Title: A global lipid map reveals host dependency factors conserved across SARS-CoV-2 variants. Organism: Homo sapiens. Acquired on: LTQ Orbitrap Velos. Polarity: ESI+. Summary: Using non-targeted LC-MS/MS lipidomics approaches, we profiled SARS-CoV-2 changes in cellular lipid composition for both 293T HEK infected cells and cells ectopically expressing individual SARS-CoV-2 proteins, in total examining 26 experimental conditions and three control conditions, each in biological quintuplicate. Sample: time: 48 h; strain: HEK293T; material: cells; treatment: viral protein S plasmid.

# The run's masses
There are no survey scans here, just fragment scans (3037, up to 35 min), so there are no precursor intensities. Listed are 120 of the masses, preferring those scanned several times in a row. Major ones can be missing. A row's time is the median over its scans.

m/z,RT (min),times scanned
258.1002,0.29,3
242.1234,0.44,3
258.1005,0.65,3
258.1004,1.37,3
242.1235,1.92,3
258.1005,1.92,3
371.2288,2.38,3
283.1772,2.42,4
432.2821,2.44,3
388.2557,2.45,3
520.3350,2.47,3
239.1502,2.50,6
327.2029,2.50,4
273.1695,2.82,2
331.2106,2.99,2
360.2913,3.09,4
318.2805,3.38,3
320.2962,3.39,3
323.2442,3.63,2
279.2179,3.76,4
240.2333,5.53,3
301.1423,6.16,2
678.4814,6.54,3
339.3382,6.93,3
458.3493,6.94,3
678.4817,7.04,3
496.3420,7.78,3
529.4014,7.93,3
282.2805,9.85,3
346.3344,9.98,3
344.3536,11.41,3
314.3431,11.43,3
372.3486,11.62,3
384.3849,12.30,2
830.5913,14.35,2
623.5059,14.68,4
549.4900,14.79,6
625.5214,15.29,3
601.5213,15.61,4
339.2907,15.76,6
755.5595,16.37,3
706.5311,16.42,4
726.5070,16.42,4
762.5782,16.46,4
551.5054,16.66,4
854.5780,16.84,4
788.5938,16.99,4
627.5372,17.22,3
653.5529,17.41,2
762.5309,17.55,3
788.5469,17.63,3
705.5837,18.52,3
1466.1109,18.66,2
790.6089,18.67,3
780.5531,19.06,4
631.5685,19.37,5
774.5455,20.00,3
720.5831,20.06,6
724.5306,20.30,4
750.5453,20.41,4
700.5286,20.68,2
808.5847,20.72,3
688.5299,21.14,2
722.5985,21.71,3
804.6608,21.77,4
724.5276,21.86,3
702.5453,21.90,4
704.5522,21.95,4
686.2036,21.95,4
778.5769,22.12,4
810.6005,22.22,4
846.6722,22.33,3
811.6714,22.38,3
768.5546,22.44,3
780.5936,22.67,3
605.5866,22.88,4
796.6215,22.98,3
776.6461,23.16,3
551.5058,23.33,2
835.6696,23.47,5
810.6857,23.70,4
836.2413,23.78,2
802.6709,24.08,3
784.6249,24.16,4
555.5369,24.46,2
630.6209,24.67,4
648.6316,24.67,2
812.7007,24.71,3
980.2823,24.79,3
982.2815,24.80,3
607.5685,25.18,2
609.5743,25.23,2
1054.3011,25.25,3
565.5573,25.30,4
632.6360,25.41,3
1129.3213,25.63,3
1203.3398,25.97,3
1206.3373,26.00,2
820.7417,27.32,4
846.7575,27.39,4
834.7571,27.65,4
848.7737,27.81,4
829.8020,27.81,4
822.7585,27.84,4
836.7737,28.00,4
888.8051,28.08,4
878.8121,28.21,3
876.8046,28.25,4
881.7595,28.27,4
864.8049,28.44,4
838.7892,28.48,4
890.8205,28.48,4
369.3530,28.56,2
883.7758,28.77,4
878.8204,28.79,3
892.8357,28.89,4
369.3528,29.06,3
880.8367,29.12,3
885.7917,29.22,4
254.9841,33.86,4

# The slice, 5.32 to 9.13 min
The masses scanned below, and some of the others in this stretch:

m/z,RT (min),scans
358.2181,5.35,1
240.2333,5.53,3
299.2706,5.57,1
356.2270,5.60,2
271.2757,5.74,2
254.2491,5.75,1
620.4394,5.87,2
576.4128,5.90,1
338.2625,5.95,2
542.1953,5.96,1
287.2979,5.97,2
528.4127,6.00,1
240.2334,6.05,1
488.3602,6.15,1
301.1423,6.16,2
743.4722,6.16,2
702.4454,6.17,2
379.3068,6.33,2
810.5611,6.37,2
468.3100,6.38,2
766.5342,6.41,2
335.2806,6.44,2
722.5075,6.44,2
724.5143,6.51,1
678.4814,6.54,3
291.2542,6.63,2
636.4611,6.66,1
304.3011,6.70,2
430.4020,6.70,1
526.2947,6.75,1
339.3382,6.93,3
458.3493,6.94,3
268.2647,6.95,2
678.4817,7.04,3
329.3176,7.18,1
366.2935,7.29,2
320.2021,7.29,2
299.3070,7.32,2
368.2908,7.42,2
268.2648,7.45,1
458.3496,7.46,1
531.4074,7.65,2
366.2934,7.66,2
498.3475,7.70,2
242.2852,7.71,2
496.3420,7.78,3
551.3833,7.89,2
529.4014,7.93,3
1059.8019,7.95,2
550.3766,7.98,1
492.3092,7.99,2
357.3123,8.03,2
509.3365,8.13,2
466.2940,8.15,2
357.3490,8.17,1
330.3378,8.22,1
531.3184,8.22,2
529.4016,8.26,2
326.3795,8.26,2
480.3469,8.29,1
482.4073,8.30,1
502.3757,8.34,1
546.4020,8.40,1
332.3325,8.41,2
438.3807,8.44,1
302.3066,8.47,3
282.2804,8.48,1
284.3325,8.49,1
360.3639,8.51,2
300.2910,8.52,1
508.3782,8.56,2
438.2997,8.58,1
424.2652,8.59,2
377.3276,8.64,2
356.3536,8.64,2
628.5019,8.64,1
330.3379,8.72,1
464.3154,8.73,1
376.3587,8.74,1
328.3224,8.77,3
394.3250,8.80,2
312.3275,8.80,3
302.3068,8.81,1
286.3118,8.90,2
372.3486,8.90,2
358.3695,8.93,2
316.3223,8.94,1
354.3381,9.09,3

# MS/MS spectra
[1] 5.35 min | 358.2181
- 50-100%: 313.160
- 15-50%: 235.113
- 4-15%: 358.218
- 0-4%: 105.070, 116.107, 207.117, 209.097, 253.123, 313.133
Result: Tentative composition C25H28NO+. Estimated probability 0.87.
Fragment ions: 358.218 C25H28NO+ (precursor); 313.160 C23H21O+ (C2H7N lost); 235.113 C17H15O+

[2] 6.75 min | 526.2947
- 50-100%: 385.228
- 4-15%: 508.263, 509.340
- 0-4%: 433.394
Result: Almonertinib, C=CC(=O)Nc1cc(Nc2nccc(-c3cn(C4CC4)c4ccccc34)n2)c(OC)cc1N(C)CCN(C)C; C30H35N7O2, [M+H]+. No standard was run. Estimated probability 0.96.
Chance of each structure for C30H35N7O2 [M+H]+: Almonertinib, C=CC(=O)Nc1cc(Nc2nccc(-c3cn(C4CC4)c4ccccc34)n2)c(OC)cc1N(C)CCN(C)C (0.96); not listed (0.04)

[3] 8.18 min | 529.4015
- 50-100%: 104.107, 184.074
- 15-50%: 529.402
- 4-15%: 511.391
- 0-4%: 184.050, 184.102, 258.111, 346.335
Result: Precursor ion composition C32H53N2O4+; no structure assigned.
Fragment ions: 529.402 C32H53N2O4+ (precursor); 511.391 C32H51N2O3+ (H2O lost); 104.107 C5H14NO+

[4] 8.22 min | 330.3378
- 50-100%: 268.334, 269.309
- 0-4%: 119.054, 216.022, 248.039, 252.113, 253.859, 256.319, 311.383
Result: The ion is C20H44NO2+. Estimated probability 0.99.
Chance of each structure: eicosanoate, CCCCCCCCCCCCCCCCCCCC(=O)O as [M+NH4]+ (0.12); ethyl-hexadecyl-bis(hydroxymethyl)azanium, CCCCCCCCCCCCCCCC[N+](CC)(CO)CO as [M]+ (0.03); not listed (0.85)

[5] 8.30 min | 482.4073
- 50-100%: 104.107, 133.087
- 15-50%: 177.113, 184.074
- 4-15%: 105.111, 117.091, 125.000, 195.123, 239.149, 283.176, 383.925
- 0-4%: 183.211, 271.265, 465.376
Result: Tentative composition C25H56NO7+. Estimated probability 0.81.
Fragment ions: 283.176 C12H27O7+; 239.149 C10H23O6+; 195.123 C8H19O5+; 117.091 C6H13O2+

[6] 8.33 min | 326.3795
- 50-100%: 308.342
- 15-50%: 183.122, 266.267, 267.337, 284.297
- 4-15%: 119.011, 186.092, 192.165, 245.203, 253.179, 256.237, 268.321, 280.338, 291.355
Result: Tentative composition C22H48N+. A better scan would help confirm this. Much of the strong signal is not assigned to this ion.

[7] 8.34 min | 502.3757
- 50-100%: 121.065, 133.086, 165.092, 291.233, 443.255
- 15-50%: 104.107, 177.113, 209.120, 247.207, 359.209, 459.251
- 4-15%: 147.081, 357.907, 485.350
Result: The ion is C27H52NO7+. Estimated probability 0.99.
Fragment ions: 485.350 C27H49O7+ (NH3 lost); 247.207 C17H27O+; 209.120 C15H15N+•; 165.092 C10H13O2+; 147.081 C10H11O+; 121.065 C8H9O+

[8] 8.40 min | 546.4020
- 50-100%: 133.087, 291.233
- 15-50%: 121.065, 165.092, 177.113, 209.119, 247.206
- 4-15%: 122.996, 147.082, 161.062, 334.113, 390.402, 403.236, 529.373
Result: Tentatively CCCCCCCCCc1ccc(OCCOCCOCCOCCOCCOCCOCCO)cc1 or a related isomer (C29H52O8, [M+NH4]+). Estimated probability 0.51.
Chance of each structure for C29H52O8 [M+NH4]+: CCCCCCCCCc1ccc(OCCOCCOCCOCCOCCOCCOCCO)cc1 (0.21); CCCCCCC(C)(C)c1ccc(OCCOCCOCCOCCOCCOCCOCCO)cc1 (0.17); not listed (0.62)
Fragment ions: 403.236 C20H35O8+; 291.233 C19H31O2+; 247.206 C17H27O+; 209.119 C12H17O3+; 165.092 C10H13O2+; 121.065 C8H9O+

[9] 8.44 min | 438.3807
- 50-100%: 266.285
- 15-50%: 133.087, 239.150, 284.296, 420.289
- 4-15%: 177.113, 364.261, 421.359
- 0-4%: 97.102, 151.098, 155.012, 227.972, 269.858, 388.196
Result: Tentative composition C23H52NO6+. A better scan would help confirm this. Much of the strong signal is not assigned to this ion.

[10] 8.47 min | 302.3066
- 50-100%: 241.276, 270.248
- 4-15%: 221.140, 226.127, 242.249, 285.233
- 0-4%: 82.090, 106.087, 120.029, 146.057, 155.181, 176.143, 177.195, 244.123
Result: The ion is C18H40NO2+. Much of the strong signal is not assigned to this ion.

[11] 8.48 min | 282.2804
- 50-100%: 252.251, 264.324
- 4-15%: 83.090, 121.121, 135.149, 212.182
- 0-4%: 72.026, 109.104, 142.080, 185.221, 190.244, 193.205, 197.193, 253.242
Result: Tentative composition C18H36NO+. A better scan would help confirm this. Much of the strong signal is not assigned to this ion.

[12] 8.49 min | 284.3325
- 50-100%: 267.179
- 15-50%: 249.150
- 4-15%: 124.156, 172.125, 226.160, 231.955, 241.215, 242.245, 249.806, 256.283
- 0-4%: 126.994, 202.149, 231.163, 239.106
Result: Tentative composition C19H42N+. A better scan would help confirm this. Much of the strong signal is not assigned to this ion.

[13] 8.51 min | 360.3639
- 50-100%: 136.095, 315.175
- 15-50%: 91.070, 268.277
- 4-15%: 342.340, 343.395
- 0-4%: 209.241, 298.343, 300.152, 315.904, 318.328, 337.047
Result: Tentative composition C25H46N+. A better scan would help confirm this. Much of the strong signal is not assigned to this ion.

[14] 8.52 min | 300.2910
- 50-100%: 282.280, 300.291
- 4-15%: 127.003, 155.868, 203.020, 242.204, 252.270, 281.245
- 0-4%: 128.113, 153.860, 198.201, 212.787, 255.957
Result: C18H38NO2+; most likely C18H37NO2 as [M+H]+. No structure assigned. Estimated probability 0.87.
Fragment ions: 300.291 C18H38NO2+ (precursor); 282.280 C18H36NO+ (H2O lost); 252.270 C17H34N+ (CH4O2 lost)

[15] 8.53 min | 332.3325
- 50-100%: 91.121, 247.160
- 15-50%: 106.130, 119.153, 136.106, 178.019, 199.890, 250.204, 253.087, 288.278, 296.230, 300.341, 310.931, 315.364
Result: Tentative composition C23H42N+. A better scan would help confirm this. Much of the strong signal is not assigned to this ion.

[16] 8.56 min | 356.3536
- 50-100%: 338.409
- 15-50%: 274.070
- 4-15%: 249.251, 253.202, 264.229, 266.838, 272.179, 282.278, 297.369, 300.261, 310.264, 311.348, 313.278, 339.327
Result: Tentative composition C22H46NO2+. Much of the strong signal is not assigned to this ion.

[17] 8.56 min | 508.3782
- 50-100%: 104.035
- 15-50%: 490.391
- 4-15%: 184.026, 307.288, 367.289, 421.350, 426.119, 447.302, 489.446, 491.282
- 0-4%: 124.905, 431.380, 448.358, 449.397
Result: Tentative composition C26H55NO6P+. Estimated probability 0.59.
Fragment ions: 104.035 C3H6NO3+

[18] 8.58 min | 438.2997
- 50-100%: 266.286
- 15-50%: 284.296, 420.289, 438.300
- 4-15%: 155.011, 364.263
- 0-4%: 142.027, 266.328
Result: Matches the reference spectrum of LPE O-16:1: C21H44NO6P, ion [M+H]+.
Fragment ions: 438.300 C21H45NO6P+ (precursor); 420.289 C21H43NO5P+ (H2O lost); 364.263 C18H39NO4P+ (C3H6O2 lost); 284.296 C18H38NO+; 266.286 C18H36N+; 155.011 C3H8O5P+; 142.027 C2H9NO4P+

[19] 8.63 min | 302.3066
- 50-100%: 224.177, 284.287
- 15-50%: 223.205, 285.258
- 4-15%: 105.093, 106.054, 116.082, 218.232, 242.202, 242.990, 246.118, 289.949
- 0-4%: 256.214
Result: The ion is C18H40NO2+. Much of the strong signal is not assigned to this ion.

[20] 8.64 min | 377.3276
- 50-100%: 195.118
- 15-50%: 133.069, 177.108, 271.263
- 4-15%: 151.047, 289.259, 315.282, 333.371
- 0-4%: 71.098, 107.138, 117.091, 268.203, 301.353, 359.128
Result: Tentative composition C21H45O5+.

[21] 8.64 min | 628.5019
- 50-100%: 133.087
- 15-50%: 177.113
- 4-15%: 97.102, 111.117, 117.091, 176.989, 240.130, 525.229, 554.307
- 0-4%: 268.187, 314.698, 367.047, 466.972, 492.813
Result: C32H70NO10+; most likely C32H66O10 as [M+NH4]+. No structure assigned. Estimated probability 0.93.
Chance of each structure for C32H66O10 [M+NH4]+: CCCCCCCCCCCCCCOCCOCCOCCOCCOCCOCCOCCOCCOCCO (0.48); not listed (0.52)
Fragment ions: 177.113 C8H17O4+; 133.087 C6H13O3+; 117.091 C6H13O2+; 111.117 C8H15+; 97.102 C7H13+

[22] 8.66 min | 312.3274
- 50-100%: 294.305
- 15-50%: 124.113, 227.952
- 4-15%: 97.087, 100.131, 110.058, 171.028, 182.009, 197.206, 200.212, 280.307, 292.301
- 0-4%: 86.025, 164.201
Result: Tentative composition C20H42NO+. A better scan would help confirm this. Much of the strong signal is not assigned to this ion.

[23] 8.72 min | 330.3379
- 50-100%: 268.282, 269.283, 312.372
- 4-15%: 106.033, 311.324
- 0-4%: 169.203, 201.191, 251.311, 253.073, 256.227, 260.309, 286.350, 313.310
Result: Tentative composition C20H44NO2+. A better scan would help confirm this. Much of the strong signal is not assigned to this ion.

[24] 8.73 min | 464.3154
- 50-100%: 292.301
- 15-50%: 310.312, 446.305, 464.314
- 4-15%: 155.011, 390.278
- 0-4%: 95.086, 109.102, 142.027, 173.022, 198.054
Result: [M+H]+ of LPE O-18:2, C23H46NO6P. Estimated probability 0.95.
Fragment ions: 464.314 C23H47NO6P+ (precursor); 446.305 C23H45NO5P+ (H2O lost); 390.278 C20H41NO4P+ (C3H6O2 lost); 310.312 C20H40NO+; 292.301 C20H38N+; 155.011 C3H8O5P+

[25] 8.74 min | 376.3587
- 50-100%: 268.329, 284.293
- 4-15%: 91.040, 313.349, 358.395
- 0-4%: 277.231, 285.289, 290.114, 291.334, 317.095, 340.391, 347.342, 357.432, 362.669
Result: Tentative composition C25H46NO+. Much of the strong signal is not assigned to this ion.

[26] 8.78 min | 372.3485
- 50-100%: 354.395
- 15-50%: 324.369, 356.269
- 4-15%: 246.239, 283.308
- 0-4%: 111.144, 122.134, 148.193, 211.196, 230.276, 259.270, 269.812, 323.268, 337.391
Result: Tentative composition C22H46NO3+. Much of the strong signal is not assigned to this ion.

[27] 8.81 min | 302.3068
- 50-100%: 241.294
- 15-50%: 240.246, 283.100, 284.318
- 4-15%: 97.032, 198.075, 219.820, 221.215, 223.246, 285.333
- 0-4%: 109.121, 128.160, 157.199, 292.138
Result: Tentative composition C18H40NO2+. Much of the strong signal is not assigned to this ion.

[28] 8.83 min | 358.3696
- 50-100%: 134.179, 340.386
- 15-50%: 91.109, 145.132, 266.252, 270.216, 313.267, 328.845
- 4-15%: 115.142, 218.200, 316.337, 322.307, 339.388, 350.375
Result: Tentative composition C22H48NO2+. Much of the strong signal is not assigned to this ion.

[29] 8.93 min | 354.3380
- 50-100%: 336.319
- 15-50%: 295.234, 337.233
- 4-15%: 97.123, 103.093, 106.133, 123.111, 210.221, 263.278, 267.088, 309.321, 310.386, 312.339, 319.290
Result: Tentative composition C22H44NO2+. Much of the strong signal is not assigned to this ion.

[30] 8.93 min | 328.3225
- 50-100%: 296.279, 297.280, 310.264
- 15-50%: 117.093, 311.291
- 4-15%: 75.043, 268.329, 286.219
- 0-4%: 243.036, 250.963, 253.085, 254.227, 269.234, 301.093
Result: The ion is C20H42NO2+. Much of the strong signal is not assigned to this ion.

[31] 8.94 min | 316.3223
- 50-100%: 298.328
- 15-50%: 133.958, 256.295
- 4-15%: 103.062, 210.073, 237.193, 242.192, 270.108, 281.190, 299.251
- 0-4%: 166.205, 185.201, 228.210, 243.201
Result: Tentative composition C19H42NO2+. Much of the strong signal is not assigned to this ion.

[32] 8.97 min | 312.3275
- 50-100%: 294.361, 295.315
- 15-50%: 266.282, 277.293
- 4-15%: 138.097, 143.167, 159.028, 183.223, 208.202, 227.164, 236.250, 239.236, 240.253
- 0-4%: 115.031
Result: The ion is C20H42NO+. A better scan would help confirm this. Much of the strong signal is not assigned to this ion.

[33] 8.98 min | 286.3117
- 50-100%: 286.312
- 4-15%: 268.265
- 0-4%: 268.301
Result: Tentative composition C18H40NO+. A better scan would help confirm this.

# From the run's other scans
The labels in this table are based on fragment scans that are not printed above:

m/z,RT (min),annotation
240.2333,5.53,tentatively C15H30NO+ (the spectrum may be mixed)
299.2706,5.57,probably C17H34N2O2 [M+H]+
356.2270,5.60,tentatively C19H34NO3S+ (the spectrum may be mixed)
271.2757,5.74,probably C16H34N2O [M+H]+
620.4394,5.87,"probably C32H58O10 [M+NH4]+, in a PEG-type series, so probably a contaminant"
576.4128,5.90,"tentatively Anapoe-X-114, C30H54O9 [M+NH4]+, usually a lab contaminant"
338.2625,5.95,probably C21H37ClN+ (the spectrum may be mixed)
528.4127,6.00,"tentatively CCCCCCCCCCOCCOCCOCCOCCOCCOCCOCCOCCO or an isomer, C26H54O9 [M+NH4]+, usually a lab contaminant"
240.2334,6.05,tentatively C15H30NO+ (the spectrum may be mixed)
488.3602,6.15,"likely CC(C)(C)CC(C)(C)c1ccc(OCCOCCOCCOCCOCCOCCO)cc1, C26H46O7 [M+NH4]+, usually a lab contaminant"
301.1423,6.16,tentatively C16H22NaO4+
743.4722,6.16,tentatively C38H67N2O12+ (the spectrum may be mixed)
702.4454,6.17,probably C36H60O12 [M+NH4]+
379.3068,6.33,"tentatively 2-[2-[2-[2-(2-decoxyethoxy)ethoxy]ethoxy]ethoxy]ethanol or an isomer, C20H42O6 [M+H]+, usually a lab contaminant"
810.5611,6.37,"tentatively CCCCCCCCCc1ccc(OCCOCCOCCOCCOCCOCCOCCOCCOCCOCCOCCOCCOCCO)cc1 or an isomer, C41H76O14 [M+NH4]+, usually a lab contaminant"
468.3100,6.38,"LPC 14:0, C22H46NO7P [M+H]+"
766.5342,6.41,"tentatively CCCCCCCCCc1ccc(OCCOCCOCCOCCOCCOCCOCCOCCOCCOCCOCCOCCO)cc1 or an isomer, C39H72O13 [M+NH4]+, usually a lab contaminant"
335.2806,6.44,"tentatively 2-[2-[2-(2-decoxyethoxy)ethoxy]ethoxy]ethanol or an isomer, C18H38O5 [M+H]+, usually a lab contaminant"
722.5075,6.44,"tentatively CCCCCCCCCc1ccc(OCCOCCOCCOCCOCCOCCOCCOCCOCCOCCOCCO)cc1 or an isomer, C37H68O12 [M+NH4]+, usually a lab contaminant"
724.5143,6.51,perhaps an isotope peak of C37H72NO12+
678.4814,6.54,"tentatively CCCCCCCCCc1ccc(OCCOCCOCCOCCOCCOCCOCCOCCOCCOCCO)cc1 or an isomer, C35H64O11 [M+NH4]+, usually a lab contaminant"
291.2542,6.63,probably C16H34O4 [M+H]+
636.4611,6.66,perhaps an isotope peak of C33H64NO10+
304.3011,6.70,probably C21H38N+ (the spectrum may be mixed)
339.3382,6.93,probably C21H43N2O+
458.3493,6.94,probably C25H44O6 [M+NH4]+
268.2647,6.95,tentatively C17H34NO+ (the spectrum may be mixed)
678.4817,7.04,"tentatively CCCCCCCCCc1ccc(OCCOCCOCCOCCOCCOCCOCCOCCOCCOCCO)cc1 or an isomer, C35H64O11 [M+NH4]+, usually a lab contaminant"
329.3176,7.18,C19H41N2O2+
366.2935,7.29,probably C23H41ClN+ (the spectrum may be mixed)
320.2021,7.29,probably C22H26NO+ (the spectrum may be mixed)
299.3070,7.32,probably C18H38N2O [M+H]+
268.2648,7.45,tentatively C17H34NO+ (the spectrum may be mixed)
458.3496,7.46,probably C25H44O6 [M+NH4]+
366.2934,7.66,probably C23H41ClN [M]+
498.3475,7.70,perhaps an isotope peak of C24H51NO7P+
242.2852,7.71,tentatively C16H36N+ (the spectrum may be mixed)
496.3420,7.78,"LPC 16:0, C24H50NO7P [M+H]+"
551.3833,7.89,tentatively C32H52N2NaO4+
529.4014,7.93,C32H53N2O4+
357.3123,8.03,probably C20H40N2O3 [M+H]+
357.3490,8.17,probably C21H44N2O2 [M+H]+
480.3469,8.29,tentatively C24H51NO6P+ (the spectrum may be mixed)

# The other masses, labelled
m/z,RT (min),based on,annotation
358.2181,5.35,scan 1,tentatively C25H28NO+
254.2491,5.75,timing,probably [M+H-NH3]+ of the molecule that gives 271.2757 (C16H34N2O)
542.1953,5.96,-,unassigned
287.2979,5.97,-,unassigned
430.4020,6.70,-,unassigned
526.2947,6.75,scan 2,"Almonertinib, C30H35N7O2 [M+H]+"
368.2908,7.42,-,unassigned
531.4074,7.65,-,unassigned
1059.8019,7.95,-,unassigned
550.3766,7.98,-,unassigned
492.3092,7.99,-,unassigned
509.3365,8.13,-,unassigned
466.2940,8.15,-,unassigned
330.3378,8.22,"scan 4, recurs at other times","C20H44NO2+ (perhaps background, or a peak's tail)"
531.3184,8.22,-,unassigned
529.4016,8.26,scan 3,C32H53N2O4+
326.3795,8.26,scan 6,tentatively C22H48N+ (the spectrum may be mixed)
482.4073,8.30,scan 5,tentatively C25H56NO7+
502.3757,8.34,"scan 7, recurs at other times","C27H52NO7+ (perhaps background, or a peak's tail)"
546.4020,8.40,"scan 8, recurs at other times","tentatively CCCCCCCCCc1ccc(OCCOCCOCCOCCOCCOCCOCCO)cc1 or an isomer, C29H52O8 [M+NH4]+, usually a lab contaminant (perhaps background, or a peak's tail)"
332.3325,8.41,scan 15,tentatively C23H42N+ (the spectrum may be mixed)
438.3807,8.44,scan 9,tentatively C23H52NO6+ (the spectrum may be mixed)
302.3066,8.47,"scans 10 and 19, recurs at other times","probably C18H40NO2+ (the spectrum may be mixed) (perhaps background, or a peak's tail)"
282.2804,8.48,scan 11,tentatively C18H36NO+ (the spectrum may be mixed)
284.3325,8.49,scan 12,tentatively C19H42N+ (the spectrum may be mixed)
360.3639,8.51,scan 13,tentatively C25H46N+ (the spectrum may be mixed)
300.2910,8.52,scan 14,probably C18H37NO2 [M+H]+
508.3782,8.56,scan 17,tentatively C26H55NO6P+
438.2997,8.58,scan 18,"putatively LPE O-16:1, C21H44NO6P [M+H]+"
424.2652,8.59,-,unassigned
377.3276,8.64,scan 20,tentatively C21H45O5+
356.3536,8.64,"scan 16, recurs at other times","tentatively C22H46NO2+ (the spectrum may be mixed) (perhaps background, or a peak's tail)"
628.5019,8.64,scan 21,probably C32H66O10 [M+NH4]+
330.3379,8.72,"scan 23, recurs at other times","tentatively C20H44NO2+ (the spectrum may be mixed) (perhaps background, or a peak's tail)"
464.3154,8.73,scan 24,"LPE O-18:2, C23H46NO6P [M+H]+"
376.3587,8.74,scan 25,tentatively C25H46NO+ (the spectrum may be mixed)
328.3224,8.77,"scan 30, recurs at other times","probably C20H42NO2+ (the spectrum may be mixed) (perhaps background, or a peak's tail)"
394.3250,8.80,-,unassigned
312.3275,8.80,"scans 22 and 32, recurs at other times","tentatively C20H42NO+ (the spectrum may be mixed) (perhaps background, or a peak's tail)"
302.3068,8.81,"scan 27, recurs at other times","tentatively C18H40NO2+ (the spectrum may be mixed) (perhaps background, or a peak's tail)"
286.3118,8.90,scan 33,tentatively C18H40NO+
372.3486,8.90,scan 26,tentatively C22H46NO3+ (the spectrum may be mixed)
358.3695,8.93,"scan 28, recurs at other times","tentatively C22H48NO2+ (the spectrum may be mixed) (perhaps background, or a peak's tail)"
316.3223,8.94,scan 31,tentatively C19H42NO2+ (the spectrum may be mixed)
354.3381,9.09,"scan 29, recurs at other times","tentatively C22H44NO2+ (the spectrum may be mixed) (perhaps background, or a peak's tail)"

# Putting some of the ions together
- At 5.74 min, 2 masses probably come from one molecule, C16H34N2O: 271.2757 [M+H]+ and 254.2491 [M+H-NH3]+.